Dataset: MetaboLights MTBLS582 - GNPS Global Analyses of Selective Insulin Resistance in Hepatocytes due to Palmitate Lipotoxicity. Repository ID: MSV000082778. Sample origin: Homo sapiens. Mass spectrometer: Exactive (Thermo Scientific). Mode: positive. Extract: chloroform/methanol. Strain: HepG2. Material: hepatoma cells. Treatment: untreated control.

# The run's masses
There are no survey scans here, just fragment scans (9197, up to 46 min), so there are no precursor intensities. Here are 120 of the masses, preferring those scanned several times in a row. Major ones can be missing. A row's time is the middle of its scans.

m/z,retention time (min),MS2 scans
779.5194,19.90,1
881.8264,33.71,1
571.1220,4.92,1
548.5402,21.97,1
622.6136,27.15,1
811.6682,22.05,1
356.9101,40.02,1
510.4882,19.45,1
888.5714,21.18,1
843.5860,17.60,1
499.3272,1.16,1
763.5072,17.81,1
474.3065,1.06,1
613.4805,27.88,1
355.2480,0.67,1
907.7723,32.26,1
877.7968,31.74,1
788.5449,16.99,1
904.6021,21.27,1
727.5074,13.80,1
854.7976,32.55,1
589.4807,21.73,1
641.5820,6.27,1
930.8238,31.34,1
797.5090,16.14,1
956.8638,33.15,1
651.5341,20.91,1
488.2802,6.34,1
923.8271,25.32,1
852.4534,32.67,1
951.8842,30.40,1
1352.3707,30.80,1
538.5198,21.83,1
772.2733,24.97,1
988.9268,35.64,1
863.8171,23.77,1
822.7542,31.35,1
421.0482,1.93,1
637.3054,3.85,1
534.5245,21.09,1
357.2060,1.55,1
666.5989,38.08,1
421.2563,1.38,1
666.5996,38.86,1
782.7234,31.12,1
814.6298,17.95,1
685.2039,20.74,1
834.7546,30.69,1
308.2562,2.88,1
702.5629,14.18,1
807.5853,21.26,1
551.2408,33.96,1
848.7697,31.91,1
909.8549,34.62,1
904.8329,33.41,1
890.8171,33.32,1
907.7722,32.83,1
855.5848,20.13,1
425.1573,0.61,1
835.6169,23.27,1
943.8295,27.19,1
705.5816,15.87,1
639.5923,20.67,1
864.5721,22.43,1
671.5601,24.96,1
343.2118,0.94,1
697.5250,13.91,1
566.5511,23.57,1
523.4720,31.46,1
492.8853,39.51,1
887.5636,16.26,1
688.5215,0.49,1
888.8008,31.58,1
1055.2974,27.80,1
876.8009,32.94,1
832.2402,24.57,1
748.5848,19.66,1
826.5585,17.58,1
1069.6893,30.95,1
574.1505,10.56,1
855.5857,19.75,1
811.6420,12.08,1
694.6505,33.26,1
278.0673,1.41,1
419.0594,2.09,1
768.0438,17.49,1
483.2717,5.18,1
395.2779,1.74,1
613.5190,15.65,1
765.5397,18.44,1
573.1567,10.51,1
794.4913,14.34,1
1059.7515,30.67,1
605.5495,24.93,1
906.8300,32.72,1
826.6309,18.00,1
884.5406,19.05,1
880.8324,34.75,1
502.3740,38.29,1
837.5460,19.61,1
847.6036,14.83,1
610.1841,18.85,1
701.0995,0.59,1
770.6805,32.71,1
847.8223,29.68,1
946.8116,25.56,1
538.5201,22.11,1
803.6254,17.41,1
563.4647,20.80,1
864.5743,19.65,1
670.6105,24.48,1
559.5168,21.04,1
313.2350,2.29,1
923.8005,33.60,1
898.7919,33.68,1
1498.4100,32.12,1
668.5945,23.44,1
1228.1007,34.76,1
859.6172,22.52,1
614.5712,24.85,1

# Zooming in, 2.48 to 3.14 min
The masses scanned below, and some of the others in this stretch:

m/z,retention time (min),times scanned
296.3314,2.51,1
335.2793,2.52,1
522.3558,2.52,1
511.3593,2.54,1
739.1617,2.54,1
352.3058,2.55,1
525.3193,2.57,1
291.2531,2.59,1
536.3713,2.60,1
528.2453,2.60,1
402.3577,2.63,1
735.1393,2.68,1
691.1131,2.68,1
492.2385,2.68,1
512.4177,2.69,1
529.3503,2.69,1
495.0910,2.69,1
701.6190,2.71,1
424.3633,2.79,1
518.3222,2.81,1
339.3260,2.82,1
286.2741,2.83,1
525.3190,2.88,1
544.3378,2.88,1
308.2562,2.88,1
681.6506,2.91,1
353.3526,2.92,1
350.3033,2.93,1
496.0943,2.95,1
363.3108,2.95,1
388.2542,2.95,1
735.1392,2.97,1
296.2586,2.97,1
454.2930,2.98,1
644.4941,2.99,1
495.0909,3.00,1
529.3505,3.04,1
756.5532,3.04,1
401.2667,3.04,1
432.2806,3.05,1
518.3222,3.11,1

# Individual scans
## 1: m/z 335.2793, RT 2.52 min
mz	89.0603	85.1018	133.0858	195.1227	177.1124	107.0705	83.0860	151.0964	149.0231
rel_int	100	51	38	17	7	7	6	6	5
Assigned ions: 195.1227 C8H19O5+, 107.0705 C4H11O3+, 85.1018 C6H13+. Likely formula C18H38O5 ([M+H]+, ion C18H39O5+). (p = 0.98)

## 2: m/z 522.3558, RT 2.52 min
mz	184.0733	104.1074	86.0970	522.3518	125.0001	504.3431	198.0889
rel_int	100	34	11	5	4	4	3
Fragments are those of a lysophosphatidylcholine. Mass fits LPC 18:1, C26H52NO7P, as [M+H]+.

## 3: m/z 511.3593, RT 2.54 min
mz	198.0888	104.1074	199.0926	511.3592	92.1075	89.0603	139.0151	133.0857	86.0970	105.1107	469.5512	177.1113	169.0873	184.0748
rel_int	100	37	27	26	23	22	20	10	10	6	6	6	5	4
Small ions: 104.1074 C5H14NO+, 89.0603 C4H9O2+, 86.0970 C5H12N+. No formula scored well. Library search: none.

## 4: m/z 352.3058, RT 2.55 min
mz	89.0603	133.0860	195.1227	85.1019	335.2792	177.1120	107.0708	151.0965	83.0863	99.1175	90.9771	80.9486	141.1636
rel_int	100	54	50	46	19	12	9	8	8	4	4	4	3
Fragment formulas: 195.1227 C8H19O5+, 151.0965 C6H15O4+, 107.0708 C4H11O3+, 99.1175 C7H15+, 85.1019 C6H13+, 83.0863 C6H11+. Likely formula C18H38O5 ([M+NH4]+, ion C18H42NO5+). (p = 0.99). Class: Organooxygen compounds.
Chance of each structure for C18H38O5 [M+NH4]+: 2-[2-[2-(2-decoxyethoxy)ethoxy]ethoxy]ethanol, CCCCCCCCCCOCCOCCOCCOCCO: 0.20 | 2-[2-[2-[2-(8-methylnonoxy)ethoxy]ethoxy]ethoxy]ethanol, CC(C)CCCCCCCOCCOCCOCCOCCO: 0.05 | other: 0.75

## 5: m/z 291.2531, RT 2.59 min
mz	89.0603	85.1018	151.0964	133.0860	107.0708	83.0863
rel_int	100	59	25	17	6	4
Fragment formulas: 151.0964 C6H15O4+, 107.0708 C4H11O3+, 85.1018 C6H13+. Likely formula C16H34O4 ([M+H]+, ion C16H35O4+). (p = 1.00)

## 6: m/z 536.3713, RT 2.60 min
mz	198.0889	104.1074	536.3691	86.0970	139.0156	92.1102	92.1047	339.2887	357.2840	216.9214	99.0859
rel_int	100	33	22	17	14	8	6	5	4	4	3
Assigned product ions: 198.0889 C6H17NO4P+, 104.1074 C5H14NO+, 86.0970 C5H12N+. Ion formula C27H55NO7P+; adduct and structure open. (p = 0.99). Class: Glycerophospholipids.
Chance of each structure for C27H55NO7P [M]+: CCCCCCCCC=CCCCCCCCC(=O)OCC(O)COP(=O)(OC)OCC[N+](C)(C)C: 0.47 | CCCCCCCCC=CCCCCCCCC(=O)OC(CO)COP(=O)(OC)OCC[N+](C)(C)C (in silico): 0.05 | other: 0.48

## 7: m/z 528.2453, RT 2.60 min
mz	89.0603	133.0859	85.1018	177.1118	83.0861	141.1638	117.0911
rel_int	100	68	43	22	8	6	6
Small ions: 141.1638 C10H21+, 133.0859 C6H13O3+, 89.0603 C4H9O2+, 85.1018 C6H13+, 83.0861 C6H11+. No formula scored well. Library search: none.

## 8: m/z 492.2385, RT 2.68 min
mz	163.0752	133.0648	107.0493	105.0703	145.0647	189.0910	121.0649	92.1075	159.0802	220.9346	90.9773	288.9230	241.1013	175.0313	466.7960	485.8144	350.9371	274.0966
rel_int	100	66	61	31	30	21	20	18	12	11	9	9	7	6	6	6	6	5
Assigned product ions: 163.0752 C10H11O2+, 133.0648 C9H9O+, 107.0493 C7H7O+, 105.0703 C8H9+. Likely formula C29H30O6 ([M+NH4]+, ion C29H34NO6+). (p = 0.96).
Chance of each structure for C29H30O6 [M+NH4]+: c1ccc(OCC2CO2)c(Cc2cccc(Cc3ccccc3OCC3CO3)c2OCC2CO2)c1: 0.09 | CC(c1ccc(OCC2CO2)cc1)(c1ccc(OCC2CO2)cc1)c1ccc(OCC2CO2)cc1: 0.06 | c1cc(OCC2CO2)ccc1Cc1ccc(Cc2ccc(OCC3CO3)cc2)c(OCC2CO2)c1: 0.04 | other: 0.81

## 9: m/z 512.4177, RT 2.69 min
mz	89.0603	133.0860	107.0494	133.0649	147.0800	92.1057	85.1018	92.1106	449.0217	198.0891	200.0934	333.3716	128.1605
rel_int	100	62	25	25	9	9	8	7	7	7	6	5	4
Ion formula probably C26H58NO8+. The call may need more than this one scan. (p = 0.53).
Chance of each structure for C26H54O8 [M+NH4]+: Dodecylheptaglycol, CCCCCCCCCCCCOCCOCCOCCOCCOCCOCCOCCO: 0.32 | other: 0.68

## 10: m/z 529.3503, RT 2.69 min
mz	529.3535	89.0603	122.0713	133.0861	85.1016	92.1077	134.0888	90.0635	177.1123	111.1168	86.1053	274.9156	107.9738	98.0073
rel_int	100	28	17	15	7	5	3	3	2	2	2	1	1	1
Small ions: 133.0861 C6H13O3+, 122.0713 C6H8N3+, 111.1168 C8H15+, 89.0603 C4H9O2+, 85.1016 C6H13+. No formula scored well. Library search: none.

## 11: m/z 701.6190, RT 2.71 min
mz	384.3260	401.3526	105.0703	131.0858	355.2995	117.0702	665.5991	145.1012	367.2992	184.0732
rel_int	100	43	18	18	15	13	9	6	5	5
Fragment formulas: 665.5991 C44H77N2O2+, 131.0858 C10H11+, 117.0702 C9H9+, 105.0703 C8H9+. Ion formula probably C44H81N2O4+. (p = 0.67).
Chance of each structure for C44H80N2O4 [M+H]+: CCCCCCC(O)CCCCCCCCCCC(=O)NCc1cccc(CNC(=O)CCCCCCCCCCC(O)CCCCCC)c1: 0.33 | other: 0.67

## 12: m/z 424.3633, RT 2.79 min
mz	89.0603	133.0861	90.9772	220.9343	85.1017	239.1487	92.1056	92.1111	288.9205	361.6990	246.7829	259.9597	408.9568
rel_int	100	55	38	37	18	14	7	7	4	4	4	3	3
[M+NH4]+ of C22H46O6; probably Laureth-5, CCCCCCCCCCCCOCCOCCOCCOCCOCCO or a near isomer. This scan alone may not settle the call. (p = 0.72)

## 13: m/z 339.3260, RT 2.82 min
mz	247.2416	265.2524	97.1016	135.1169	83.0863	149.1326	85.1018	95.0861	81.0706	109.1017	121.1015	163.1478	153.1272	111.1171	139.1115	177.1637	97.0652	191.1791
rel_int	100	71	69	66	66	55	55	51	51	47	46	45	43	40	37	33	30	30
Ion formula C22H43O2+; adduct and structure open. (p = 1.00)

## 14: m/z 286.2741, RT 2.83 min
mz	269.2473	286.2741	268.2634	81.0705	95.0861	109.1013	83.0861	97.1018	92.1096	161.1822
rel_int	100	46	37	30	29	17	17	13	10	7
Precursor loses H2O to 268.2634. Fragments: 95.0861 C7H11+, 81.0705 C6H9+. Ion formula C17H36NO2+; adduct and structure open.

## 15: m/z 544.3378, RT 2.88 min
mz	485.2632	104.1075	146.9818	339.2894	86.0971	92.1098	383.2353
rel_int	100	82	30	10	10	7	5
Diagnostic: 104.1075 choline. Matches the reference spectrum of LPC 18:1: C26H52NO7P, ion [M+Na]+.

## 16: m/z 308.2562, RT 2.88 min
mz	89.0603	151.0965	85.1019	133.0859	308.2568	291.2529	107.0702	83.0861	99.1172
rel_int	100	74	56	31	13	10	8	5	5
[M+Na]+ of C17H35NO2; probably Pentadecanoyl Ethanolamide, CCCCCCCCCCCCCCC(=O)NCCO or a near isomer. This ion alone may not settle the call. (p = 0.78)

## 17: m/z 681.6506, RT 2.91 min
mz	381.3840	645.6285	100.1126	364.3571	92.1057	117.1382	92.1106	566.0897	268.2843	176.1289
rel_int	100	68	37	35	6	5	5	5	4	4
Ion formula C42H85N2O4+; adduct and structure open.

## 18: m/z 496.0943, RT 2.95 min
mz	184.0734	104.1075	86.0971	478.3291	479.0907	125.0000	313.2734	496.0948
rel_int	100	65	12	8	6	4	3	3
Small ions: 104.1075 C5H14NO+, 86.0971 C5H12N+. Ranked ion formulas (unconfirmed): C28H19NO6P+ 0.32. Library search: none.

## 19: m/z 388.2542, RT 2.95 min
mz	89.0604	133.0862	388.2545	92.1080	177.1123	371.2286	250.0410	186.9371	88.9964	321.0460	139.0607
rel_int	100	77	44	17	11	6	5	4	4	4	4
Fragments: 371.2286 C16H35O9+, 177.1123 C8H17O4+, 133.0862 C6H13O3+, 89.0604 C4H9O2+. Likely Octaethylene glycol, OCCOCCOCCOCCOCCOCCOCCOCCO (C16H34O9, [M+NH4]+). (p = 0.89).
Chance of each structure for C16H34O9 [M+NH4]+: Octaethylene glycol, OCCOCCOCCOCCOCCOCCOCCOCCO: 0.89 | other: 0.11

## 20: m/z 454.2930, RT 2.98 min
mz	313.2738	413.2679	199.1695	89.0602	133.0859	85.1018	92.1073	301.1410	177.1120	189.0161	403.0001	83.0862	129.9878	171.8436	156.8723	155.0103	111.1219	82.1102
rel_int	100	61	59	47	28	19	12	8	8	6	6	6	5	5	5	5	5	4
Peaks explained: 413.2679 C19H42O7P+, 199.1695 C12H23O2+, 133.0859 C6H13O3+, 89.0602 C4H9O2+. Ion formula C21H45NO7P+; adduct and structure open. (p = 1.00) Class: Glycerophospholipids.

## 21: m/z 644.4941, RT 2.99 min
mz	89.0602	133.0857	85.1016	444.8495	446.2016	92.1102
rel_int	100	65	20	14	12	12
Peaks explained: 133.0857 C6H13O3+, 89.0602 C4H9O2+, 85.1016 C6H13+. Tentatively CCCCCCCCCCCCOCCOCCOCCOCCOCCOCCOCCOCCOCCOCCO or a related isomer (C32H66O11, [M+NH4]+). (p = 0.60) Class: Organooxygen compounds.

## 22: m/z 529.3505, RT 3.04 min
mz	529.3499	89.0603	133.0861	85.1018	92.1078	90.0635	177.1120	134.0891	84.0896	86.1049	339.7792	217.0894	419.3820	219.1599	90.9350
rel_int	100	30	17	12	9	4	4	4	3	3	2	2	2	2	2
Small ions: 133.0861 C6H13O3+, 89.0603 C4H9O2+, 85.1018 C6H13+. No formula scored well. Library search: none.

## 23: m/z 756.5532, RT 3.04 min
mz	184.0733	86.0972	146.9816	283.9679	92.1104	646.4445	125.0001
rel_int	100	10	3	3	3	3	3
Likely formula C42H78NO8P ([M+H]+, ion C42H79NO8P+). (p = 0.91) Class: Glycerophospholipids.

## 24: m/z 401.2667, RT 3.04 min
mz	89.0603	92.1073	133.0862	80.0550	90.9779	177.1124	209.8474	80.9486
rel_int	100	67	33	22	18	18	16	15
Small ions: 133.0862 C6H13O3+, 89.0603 C4H9O2+. No formula scored well. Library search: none.

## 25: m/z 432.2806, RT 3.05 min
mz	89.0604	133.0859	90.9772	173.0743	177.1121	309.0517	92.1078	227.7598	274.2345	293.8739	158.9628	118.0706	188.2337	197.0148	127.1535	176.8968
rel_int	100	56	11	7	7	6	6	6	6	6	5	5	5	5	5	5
Likely Nonaethylene glycol, OCCOCCOCCOCCOCCOCCOCCOCCOCCO (C18H38O10, [M+NH4]+). This scan alone may not settle the call. (p = 0.79).
Chance of each structure for C18H38O10 [M+NH4]+: Nonaethylene glycol, OCCOCCOCCOCCOCCOCCOCCOCCOCCO: 0.79 | other: 0.21

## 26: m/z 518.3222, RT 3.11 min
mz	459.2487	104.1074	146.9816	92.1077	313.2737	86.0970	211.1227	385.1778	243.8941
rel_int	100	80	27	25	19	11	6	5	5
Fragments: 459.2487 C21H41NaO7P+, 146.9816 C2H5NaO4P+, 104.1074 C5H14NO+, 86.0970 C5H12N+. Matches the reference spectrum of LPC 16:0: C24H50NO7P, ion [M+Na]+.

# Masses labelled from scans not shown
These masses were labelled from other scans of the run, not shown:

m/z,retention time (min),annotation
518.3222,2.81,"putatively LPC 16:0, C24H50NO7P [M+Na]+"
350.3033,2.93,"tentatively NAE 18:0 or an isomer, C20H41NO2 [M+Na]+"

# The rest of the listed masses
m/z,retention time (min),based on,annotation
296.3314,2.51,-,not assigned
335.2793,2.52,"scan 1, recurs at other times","probably C18H38O5 [M+H]+ (perhaps background, or a peak's tail)"
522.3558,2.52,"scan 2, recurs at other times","LPC 18:1, C26H52NO7P [M+H]+ (perhaps background, or a peak's tail)"
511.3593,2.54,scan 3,not assigned
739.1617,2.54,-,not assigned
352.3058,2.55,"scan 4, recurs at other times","probably C18H38O5 [M+NH4]+ (perhaps background, or a peak's tail)"
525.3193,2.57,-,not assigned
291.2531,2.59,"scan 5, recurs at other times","probably C16H34O4 [M+H]+ (perhaps background, or a peak's tail)"
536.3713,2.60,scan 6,C27H55NO7P+
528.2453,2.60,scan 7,not assigned
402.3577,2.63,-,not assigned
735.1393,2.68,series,"probably an ethoxylated polymer, in a series 44.026 Da apart in neutral mass"
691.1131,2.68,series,"probably an ethoxylated polymer, in a series 44.026 Da apart in neutral mass"
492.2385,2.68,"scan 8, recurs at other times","probably C29H30O6 [M+NH4]+ (perhaps background, or a peak's tail)"
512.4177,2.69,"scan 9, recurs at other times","tentatively C26H58NO8+ (perhaps background, or a peak's tail)"
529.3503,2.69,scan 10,not assigned
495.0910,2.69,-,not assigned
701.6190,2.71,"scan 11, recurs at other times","tentatively C44H81N2O4+ (perhaps background, or a peak's tail)"
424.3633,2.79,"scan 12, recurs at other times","likely Laureth-5 or an isomer, C22H46O6 [M+NH4]+, usually a lab contaminant (perhaps background, or a peak's tail)"
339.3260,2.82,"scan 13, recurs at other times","C22H43O2+ (perhaps background, or a peak's tail)"
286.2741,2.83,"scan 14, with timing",probably [M+H]+ of the molecule that gives 308.2562 (likely Pentadecanoyl Ethanolamide or an isomer)
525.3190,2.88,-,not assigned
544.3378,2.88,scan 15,"putatively LPC 18:1, C26H52NO7P [M+Na]+"
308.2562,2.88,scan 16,"likely Pentadecanoyl Ethanolamide or an isomer, C17H35NO2 [M+Na]+"
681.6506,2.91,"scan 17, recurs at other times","probably C42H85N2O4+ (perhaps background, or a peak's tail)"
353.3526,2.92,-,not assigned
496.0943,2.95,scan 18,not assigned
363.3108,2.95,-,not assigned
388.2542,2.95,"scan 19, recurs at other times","likely Octaethylene glycol, C16H34O9 [M+NH4]+, usually a lab contaminant (perhaps background, or a peak's tail)"
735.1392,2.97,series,"probably an ethoxylated polymer, in a series 44.026 Da apart in neutral mass"
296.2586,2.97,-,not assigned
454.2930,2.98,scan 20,C21H45NO7P+
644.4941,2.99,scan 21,"tentatively CCCCCCCCCCCCOCCOCCOCCOCCOCCOCCOCCOCCOCCOCCO or an isomer, C32H66O11 [M+NH4]+, usually a lab contaminant"
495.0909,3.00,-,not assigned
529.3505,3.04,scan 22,not assigned
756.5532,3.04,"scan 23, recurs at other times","probably C42H78NO8P [M+H]+ (perhaps background, or a peak's tail)"
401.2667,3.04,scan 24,not assigned
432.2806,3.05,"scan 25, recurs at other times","likely Nonaethylene glycol, C18H38O10 [M+NH4]+, usually a lab contaminant (perhaps background, or a peak's tail)"
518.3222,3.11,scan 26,"putatively LPC 16:0, C24H50NO7P [M+Na]+"

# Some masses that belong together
- At 2.88 min, 2 masses probably come from one molecule, likely Pentadecanoyl Ethanolamide or an isomer (C17H35NO2): 308.2562 [M+Na]+ and 286.2741 [M+H]+.